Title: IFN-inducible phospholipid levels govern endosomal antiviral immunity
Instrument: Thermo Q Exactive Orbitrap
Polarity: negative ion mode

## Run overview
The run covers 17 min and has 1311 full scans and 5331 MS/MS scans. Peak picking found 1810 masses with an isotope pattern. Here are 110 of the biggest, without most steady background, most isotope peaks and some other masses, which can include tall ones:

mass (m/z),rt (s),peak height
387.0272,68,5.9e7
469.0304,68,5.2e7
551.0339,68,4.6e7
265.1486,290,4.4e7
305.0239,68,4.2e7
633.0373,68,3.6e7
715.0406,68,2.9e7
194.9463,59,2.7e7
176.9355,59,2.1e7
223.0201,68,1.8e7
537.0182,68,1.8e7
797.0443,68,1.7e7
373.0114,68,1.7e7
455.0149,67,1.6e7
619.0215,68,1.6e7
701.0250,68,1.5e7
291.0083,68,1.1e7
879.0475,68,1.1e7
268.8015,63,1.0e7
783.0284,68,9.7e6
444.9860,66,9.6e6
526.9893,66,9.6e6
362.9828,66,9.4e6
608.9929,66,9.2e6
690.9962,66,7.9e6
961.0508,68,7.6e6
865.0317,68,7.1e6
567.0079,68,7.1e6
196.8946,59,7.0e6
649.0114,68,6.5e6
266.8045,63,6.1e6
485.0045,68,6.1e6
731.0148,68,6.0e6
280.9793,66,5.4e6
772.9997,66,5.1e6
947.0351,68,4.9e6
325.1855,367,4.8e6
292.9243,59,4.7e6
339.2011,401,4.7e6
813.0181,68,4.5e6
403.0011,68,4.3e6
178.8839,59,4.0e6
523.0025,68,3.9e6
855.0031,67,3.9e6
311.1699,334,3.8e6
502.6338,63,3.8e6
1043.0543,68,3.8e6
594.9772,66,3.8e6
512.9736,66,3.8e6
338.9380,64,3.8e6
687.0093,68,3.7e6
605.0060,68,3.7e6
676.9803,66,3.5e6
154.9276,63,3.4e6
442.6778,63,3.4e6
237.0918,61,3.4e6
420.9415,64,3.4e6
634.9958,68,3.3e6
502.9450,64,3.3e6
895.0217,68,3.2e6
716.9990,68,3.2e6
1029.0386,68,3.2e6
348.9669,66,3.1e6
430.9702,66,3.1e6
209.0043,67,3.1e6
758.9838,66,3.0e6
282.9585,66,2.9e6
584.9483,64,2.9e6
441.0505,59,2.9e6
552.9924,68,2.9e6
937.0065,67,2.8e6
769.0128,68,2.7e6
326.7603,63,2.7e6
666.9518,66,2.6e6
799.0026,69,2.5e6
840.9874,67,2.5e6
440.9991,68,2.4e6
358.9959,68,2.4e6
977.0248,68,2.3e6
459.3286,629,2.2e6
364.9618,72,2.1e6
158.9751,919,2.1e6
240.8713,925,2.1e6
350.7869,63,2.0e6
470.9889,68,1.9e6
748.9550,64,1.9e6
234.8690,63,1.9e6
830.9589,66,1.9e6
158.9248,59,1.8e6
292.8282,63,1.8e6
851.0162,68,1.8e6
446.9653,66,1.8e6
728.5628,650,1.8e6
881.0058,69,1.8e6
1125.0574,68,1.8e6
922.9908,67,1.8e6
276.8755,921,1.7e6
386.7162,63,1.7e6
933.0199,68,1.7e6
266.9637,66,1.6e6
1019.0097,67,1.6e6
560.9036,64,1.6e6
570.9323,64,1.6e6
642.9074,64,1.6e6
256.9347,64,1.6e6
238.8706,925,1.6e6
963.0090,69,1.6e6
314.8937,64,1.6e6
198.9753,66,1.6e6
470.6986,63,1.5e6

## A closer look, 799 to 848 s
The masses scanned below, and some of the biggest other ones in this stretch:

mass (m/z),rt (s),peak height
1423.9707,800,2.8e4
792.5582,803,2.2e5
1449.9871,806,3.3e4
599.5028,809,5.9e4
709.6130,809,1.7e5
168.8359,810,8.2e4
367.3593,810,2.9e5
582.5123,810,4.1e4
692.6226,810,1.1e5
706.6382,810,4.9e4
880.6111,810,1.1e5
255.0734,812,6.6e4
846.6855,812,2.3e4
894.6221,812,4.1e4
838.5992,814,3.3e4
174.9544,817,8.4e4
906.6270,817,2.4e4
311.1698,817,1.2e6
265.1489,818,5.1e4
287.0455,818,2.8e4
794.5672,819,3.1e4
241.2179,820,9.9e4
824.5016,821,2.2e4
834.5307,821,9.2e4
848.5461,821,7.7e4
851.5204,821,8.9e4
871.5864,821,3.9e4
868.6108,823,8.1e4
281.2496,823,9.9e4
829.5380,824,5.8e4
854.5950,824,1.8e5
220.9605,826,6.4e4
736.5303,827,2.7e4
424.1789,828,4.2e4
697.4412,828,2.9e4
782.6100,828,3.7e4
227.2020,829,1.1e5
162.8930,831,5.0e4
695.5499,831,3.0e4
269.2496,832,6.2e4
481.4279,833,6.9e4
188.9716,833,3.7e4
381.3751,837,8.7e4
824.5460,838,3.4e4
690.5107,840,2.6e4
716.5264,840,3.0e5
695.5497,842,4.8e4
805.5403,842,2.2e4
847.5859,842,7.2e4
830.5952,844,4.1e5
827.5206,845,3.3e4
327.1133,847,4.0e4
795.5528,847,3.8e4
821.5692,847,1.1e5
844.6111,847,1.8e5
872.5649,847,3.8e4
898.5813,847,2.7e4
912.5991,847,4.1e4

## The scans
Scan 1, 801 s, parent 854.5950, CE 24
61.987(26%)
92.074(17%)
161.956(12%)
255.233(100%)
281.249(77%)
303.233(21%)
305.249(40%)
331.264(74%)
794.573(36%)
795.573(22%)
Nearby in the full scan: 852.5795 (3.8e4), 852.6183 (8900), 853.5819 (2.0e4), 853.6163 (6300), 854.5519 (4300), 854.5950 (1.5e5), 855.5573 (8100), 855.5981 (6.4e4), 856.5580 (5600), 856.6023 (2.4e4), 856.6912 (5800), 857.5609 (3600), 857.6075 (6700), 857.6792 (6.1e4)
Fragments are those of a phosphatidylcholine. Mass fits PC 38:4, C46H84NO8P, as [M+HCOO]-.
Fragment ions:
  255.233 C16H31O2-
  281.249 C18H33O2-
  303.233 C20H31O2-
  305.249 C20H33O2-
  331.264 C22H35O2-
  794.573 C45H81NO8P- (C2H4O2 lost)

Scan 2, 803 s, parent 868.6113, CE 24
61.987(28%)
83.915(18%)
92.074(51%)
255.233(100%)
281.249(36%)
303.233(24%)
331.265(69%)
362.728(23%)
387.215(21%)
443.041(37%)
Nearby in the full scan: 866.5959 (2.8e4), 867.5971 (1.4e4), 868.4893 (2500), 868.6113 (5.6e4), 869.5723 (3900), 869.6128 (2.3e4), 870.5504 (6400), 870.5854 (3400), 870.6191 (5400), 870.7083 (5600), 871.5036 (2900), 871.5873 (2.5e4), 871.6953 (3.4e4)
Best ion formula, uncertain: C48H87NO10P-. Class: Glycerophospholipids.
Fragment ions:
  255.233 C16H31O2-
  281.249 C18H33O2-
  303.233 C20H31O2-
  331.265 C22H35O2-
  387.215 C16H36O8P-

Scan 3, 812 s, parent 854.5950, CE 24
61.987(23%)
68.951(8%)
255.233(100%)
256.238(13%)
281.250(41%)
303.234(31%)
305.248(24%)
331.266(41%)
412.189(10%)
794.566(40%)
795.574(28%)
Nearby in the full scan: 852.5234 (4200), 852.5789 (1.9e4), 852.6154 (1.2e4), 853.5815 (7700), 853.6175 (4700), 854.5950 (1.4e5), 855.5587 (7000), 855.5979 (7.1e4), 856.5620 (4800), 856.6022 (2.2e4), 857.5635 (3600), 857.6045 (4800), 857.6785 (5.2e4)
Appears at about the same time as scan 2, and the two masses fit one molecule, C46H84NO8P, as [M+CH3COO]- there and [M+HCOO]- here. That would make the ion C47H85NO10P-.
Fragment ions:
  255.233 C16H31O2-
  281.250 C18H33O2-
  303.234 C20H31O2-
  305.248 C20H33O2-
  331.266 C22H35O2-
  412.189 C20H31NO6P-

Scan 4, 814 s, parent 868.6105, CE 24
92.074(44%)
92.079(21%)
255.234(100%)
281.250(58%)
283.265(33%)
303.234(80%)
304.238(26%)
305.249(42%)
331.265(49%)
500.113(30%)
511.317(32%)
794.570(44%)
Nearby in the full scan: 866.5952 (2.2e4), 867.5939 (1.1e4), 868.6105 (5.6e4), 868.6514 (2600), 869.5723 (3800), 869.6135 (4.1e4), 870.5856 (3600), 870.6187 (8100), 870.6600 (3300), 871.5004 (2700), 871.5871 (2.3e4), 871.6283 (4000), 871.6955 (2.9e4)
Fragments are those of a phosphatidylcholine. Mass fits PC 38:4, C46H84NO8P, as [M+CH3COO]-. Sum composition; the individual chains are not resolved.
Fragment ions:
  255.234 C16H31O2-
  281.250 C18H33O2-
  283.265 C18H35O2-
  303.234 C20H31O2-
  305.249 C20H33O2-
  331.265 C22H35O2-

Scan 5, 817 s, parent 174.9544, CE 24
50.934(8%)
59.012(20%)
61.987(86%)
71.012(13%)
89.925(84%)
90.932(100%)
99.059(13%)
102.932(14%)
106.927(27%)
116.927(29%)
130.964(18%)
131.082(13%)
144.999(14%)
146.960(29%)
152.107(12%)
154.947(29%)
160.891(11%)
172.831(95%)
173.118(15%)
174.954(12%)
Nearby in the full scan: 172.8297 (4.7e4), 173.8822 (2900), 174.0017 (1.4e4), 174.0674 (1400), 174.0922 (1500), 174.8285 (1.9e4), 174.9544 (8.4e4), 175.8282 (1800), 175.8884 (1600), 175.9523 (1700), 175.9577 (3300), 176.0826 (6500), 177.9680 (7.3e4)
Reads as inorganic or metal-containing ion.

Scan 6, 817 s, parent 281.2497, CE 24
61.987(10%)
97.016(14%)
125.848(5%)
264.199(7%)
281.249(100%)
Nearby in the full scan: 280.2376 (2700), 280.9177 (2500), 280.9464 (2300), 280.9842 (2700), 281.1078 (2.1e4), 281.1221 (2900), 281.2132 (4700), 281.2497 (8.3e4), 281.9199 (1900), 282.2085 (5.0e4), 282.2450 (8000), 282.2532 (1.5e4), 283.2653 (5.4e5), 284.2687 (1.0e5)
Ion formula C18H33O2-; adduct and structure open. Possibly formed in the source.

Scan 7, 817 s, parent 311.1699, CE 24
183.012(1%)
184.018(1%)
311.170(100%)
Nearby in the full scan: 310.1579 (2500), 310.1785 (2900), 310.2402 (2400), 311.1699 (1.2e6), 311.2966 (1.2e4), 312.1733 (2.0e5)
[M-H]- of C17H28O3S; a weak lead is 4-undecan-2-ylbenzenesulfonic acid, CCCCCCCCCC(C)c1ccc(S(=O)(=O)O)cc1 or something close to it. Class: Benzene and substituted derivatives.
Structure candidates for C17H28O3S [M-H]-, most likely first:
  4-undecan-2-ylbenzenesulfonic acid, CCCCCCCCCC(C)c1ccc(S(=O)(=O)O)cc1 16%
  4-undecan-3-ylbenzenesulfonic acid, CCCCCCCCC(CC)c1ccc(S(=O)(=O)O)cc1 5%
  C11-LAS, CCCCCCC(CCCC)c1ccc(S(=O)(=O)O)cc1 4%
  not listed 75%
Fragment ions:
  183.012 C8H7O3S-
  311.170 C17H27O3S- precursor

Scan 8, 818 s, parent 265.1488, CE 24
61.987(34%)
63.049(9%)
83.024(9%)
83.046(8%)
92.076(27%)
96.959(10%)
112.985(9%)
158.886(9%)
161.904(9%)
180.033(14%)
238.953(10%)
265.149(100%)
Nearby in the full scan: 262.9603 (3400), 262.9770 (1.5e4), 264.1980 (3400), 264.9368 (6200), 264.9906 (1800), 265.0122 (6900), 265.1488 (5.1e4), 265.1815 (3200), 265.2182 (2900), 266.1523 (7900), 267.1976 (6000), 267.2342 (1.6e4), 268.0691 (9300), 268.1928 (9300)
Best ion formula, uncertain: C12H25O4S-.

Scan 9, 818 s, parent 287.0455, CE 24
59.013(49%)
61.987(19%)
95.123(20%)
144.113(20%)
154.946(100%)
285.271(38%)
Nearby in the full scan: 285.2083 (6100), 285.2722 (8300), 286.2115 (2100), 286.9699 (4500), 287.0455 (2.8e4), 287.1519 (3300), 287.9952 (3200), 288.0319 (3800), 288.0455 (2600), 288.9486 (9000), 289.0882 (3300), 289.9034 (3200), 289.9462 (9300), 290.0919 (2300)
Reads as inorganic or metal-containing ion. This scan alone may not settle the call.

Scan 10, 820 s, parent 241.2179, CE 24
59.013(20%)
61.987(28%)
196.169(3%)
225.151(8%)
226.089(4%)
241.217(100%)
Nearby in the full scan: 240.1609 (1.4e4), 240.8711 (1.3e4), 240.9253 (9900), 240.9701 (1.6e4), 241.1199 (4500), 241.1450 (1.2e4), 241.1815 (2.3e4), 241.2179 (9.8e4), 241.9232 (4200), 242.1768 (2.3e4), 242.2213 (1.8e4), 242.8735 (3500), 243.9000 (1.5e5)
Ion formula C15H29O2-; adduct and structure open. Possibly formed in the source.

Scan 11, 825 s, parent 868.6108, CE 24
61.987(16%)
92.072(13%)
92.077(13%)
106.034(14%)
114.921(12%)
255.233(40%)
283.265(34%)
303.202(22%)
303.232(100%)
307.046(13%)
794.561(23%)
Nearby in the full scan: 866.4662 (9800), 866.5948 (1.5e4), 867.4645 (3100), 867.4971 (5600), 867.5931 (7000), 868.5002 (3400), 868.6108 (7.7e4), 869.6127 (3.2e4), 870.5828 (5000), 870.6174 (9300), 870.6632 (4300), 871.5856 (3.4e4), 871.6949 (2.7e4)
Ion formula C48H87NO10P-; adduct and structure open.

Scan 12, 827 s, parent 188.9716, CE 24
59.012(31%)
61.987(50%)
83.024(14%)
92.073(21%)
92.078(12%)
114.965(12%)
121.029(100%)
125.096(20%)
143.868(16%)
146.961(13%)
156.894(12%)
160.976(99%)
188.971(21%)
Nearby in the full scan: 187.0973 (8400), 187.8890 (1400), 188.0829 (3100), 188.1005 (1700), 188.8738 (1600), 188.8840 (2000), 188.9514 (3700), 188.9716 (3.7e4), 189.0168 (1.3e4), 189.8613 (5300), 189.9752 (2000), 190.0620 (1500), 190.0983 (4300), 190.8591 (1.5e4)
Precursor loses CO to 160.976, C2H2O to 146.961.

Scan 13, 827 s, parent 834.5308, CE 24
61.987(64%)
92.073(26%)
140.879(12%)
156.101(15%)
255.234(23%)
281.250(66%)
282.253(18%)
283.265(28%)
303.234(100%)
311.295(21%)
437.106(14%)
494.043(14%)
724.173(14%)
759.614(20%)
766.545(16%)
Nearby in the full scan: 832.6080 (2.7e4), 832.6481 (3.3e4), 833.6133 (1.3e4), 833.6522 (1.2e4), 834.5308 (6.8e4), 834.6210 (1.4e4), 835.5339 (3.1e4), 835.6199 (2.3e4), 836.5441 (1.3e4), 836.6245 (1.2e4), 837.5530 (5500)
Best ion formula, uncertain: C44H78NNaO10P-. Class: Glycerophospholipids. This ion alone may not settle the call.
Fragment ions:
  92.073 C3H10NO2-
  156.101 C6H15NNaO2-
  255.234 C16H31O2-
  281.250 C18H33O2-
  283.265 C18H35O2-
  303.234 C20H31O2-

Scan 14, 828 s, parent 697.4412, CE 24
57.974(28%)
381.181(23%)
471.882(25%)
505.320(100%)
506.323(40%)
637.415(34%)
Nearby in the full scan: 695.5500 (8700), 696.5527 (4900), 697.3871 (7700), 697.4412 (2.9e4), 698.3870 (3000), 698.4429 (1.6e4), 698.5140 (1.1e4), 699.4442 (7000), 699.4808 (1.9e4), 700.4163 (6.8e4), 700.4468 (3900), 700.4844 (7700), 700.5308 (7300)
Unknown.

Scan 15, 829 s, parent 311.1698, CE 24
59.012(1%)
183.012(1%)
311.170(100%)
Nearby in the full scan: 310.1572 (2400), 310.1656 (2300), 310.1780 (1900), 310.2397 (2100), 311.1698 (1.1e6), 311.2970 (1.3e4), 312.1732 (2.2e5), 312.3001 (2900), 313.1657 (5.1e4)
C17H27O3S-; most likely C17H28O3S as [M-H]-. No structure assigned. Class: Benzene and substituted derivatives. This scan alone may not settle the call.
Fragment ions:
  183.012 C8H7O3S-
  311.170 C17H27O3S- precursor

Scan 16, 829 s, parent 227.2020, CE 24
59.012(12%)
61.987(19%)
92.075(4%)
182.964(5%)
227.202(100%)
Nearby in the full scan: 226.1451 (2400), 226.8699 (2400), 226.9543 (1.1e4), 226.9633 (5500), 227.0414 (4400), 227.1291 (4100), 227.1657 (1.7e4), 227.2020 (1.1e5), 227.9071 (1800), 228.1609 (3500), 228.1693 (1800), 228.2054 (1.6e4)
Ion formula C14H27O2-; adduct and structure open. Possibly formed in the source.

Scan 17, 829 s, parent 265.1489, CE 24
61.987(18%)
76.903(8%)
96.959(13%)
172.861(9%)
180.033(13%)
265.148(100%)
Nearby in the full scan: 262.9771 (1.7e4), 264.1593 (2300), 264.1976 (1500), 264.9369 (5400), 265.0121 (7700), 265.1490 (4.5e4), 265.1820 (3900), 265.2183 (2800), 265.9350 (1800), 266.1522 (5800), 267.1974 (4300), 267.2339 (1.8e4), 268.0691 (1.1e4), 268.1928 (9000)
Ion formula C12H25O4S-; adduct and structure open. This scan alone may not settle the call.

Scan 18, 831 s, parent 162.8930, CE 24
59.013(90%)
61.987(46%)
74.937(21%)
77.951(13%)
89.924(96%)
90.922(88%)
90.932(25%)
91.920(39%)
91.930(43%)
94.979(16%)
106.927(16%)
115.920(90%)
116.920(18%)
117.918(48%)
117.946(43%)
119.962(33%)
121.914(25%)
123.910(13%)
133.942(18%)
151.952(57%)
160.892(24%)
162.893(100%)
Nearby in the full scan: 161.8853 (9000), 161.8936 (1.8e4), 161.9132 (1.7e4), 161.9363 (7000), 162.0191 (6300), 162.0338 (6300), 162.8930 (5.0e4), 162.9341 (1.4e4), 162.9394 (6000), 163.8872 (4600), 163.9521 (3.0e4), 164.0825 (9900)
Reads as inorganic or metal-containing ion.

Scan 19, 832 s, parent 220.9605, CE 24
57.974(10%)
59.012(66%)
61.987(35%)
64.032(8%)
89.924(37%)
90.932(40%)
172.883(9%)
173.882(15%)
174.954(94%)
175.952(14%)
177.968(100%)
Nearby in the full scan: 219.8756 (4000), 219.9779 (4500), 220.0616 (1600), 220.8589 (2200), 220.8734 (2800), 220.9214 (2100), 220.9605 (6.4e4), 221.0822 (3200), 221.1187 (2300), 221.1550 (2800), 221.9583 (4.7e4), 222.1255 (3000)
Reads as inorganic or metal-containing ion.

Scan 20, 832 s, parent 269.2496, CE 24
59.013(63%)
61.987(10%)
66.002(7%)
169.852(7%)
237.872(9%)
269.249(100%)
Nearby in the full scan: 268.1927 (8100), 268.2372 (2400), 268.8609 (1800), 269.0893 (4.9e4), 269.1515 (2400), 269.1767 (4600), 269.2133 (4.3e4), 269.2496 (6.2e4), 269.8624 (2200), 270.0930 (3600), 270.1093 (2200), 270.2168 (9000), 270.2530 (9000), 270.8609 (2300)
Best ion formula, uncertain: C17H33O2-. The spectrum may be mixed.

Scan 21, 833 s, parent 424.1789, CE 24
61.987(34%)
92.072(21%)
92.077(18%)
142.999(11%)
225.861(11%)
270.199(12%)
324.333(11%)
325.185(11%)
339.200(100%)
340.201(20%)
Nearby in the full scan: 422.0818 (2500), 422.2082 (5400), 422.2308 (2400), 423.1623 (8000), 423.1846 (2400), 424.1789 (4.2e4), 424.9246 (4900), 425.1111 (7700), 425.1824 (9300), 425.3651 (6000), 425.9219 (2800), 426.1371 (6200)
Unassigned.

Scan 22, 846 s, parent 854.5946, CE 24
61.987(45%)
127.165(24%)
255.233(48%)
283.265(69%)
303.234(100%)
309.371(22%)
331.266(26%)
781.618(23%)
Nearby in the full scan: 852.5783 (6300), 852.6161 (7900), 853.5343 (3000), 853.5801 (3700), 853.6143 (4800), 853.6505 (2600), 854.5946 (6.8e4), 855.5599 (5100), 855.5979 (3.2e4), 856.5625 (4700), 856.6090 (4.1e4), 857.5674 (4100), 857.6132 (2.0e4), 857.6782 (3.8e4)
This mass peaks at the same time as that of scan 4, and the two masses fit one molecule, C46H84NO8P, as [M+CH3COO]- there and [M+HCOO]- here. So this ion is probably C47H85NO10P-.
Fragment ions:
  255.233 C16H31O2-
  283.265 C18H35O2-
  303.234 C20H31O2-

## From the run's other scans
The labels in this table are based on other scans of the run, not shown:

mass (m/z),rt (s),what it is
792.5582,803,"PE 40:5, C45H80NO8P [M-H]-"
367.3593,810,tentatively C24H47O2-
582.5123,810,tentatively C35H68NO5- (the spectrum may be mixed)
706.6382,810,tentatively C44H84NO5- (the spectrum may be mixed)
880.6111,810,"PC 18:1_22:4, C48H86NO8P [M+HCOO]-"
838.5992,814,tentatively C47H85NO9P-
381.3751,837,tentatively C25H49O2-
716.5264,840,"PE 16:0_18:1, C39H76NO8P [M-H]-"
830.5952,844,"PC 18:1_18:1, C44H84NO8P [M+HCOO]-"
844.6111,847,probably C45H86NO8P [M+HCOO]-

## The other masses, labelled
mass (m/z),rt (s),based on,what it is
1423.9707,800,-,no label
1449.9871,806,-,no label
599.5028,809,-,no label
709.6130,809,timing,probably [M+NO3]- of the molecule that gives 706.6382 (tentatively C42H81NO3)
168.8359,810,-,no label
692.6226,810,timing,probably [M+HCOO]- of the molecule that gives 706.6382 (tentatively C42H81NO3)
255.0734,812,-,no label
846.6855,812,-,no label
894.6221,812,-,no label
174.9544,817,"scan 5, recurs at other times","probably an inorganic or metal-containing ion (perhaps background, or a peak's tail)"
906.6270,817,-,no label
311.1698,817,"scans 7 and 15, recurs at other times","tentatively 4-undecan-2-ylbenzenesulfonic acid or an isomer, C17H28O3S [M-H]-, usually a lab contaminant (perhaps background, or a peak's tail)"
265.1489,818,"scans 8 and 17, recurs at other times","tentatively C12H25O4S- (perhaps background, or a peak's tail)"
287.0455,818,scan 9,probably an inorganic or metal-containing ion
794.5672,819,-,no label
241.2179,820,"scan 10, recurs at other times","probably C15H29O2- (perhaps background, or a peak's tail)"
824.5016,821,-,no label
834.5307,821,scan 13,tentatively C44H78NNaO10P-
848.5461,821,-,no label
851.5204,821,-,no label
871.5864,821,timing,probably [M+NO3]- of the molecule that gives 854.5950 (PC 38:4)
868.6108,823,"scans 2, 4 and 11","PC 38:4, C46H84NO8P [M+CH3COO]-"
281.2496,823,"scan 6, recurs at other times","probably C18H33O2- (perhaps background, or a peak's tail)"
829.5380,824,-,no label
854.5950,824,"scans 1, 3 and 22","PC 38:4, C46H84NO8P [M+HCOO]-"
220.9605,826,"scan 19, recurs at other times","probably an inorganic or metal-containing ion (perhaps background, or a peak's tail)"
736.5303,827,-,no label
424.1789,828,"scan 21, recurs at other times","no label (perhaps background, or a peak's tail)"
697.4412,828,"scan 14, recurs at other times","no label (perhaps background, or a peak's tail)"
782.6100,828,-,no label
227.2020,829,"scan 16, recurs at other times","probably C14H27O2- (perhaps background, or a peak's tail)"
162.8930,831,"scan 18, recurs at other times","probably an inorganic or metal-containing ion (perhaps background, or a peak's tail)"
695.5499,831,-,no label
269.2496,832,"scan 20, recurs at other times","tentatively C17H33O2- (the spectrum may be mixed) (perhaps background, or a peak's tail)"
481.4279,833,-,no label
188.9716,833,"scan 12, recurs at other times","no label (perhaps background, or a peak's tail)"
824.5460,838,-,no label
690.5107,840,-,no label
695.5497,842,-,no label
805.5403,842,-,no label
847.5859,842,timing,probably [M+NO3]- of the molecule that gives 830.5952 (PC 18:1_18:1)
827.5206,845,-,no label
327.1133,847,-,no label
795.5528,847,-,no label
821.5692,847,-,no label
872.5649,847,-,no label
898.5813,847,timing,probably [M+HCOO+HCOONa]- of the molecule that gives 830.5952 (PC 18:1_18:1)
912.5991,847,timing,probably [M+HCOO+HCOONa]- of the molecule that gives 844.6111 (C45H86NO8P)

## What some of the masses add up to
- At 810 s, 3 masses probably come from one molecule, C42H81NO3: 706.6382 [M+CH3COO]-, 692.6226 [M+HCOO]- and 709.6130 [M+NO3]-.
- At 824 s, 2 masses probably come from one molecule, PC 38:4 (C46H84NO8P): 854.5950 [M+HCOO]- and 871.5864 [M+NO3]-.
- At 844 s, 3 masses probably come from one molecule, PC 18:1_18:1 (C44H84NO8P): 830.5952 [M+HCOO]-, 847.5859 [M+NO3]- and 898.5813 [M+HCOO+HCOONa]-.
- At 847 s, 2 masses probably come from one molecule, C45H86NO8P: 844.6111 [M+HCOO]- and 912.5991 [M+HCOO+HCOONa]-.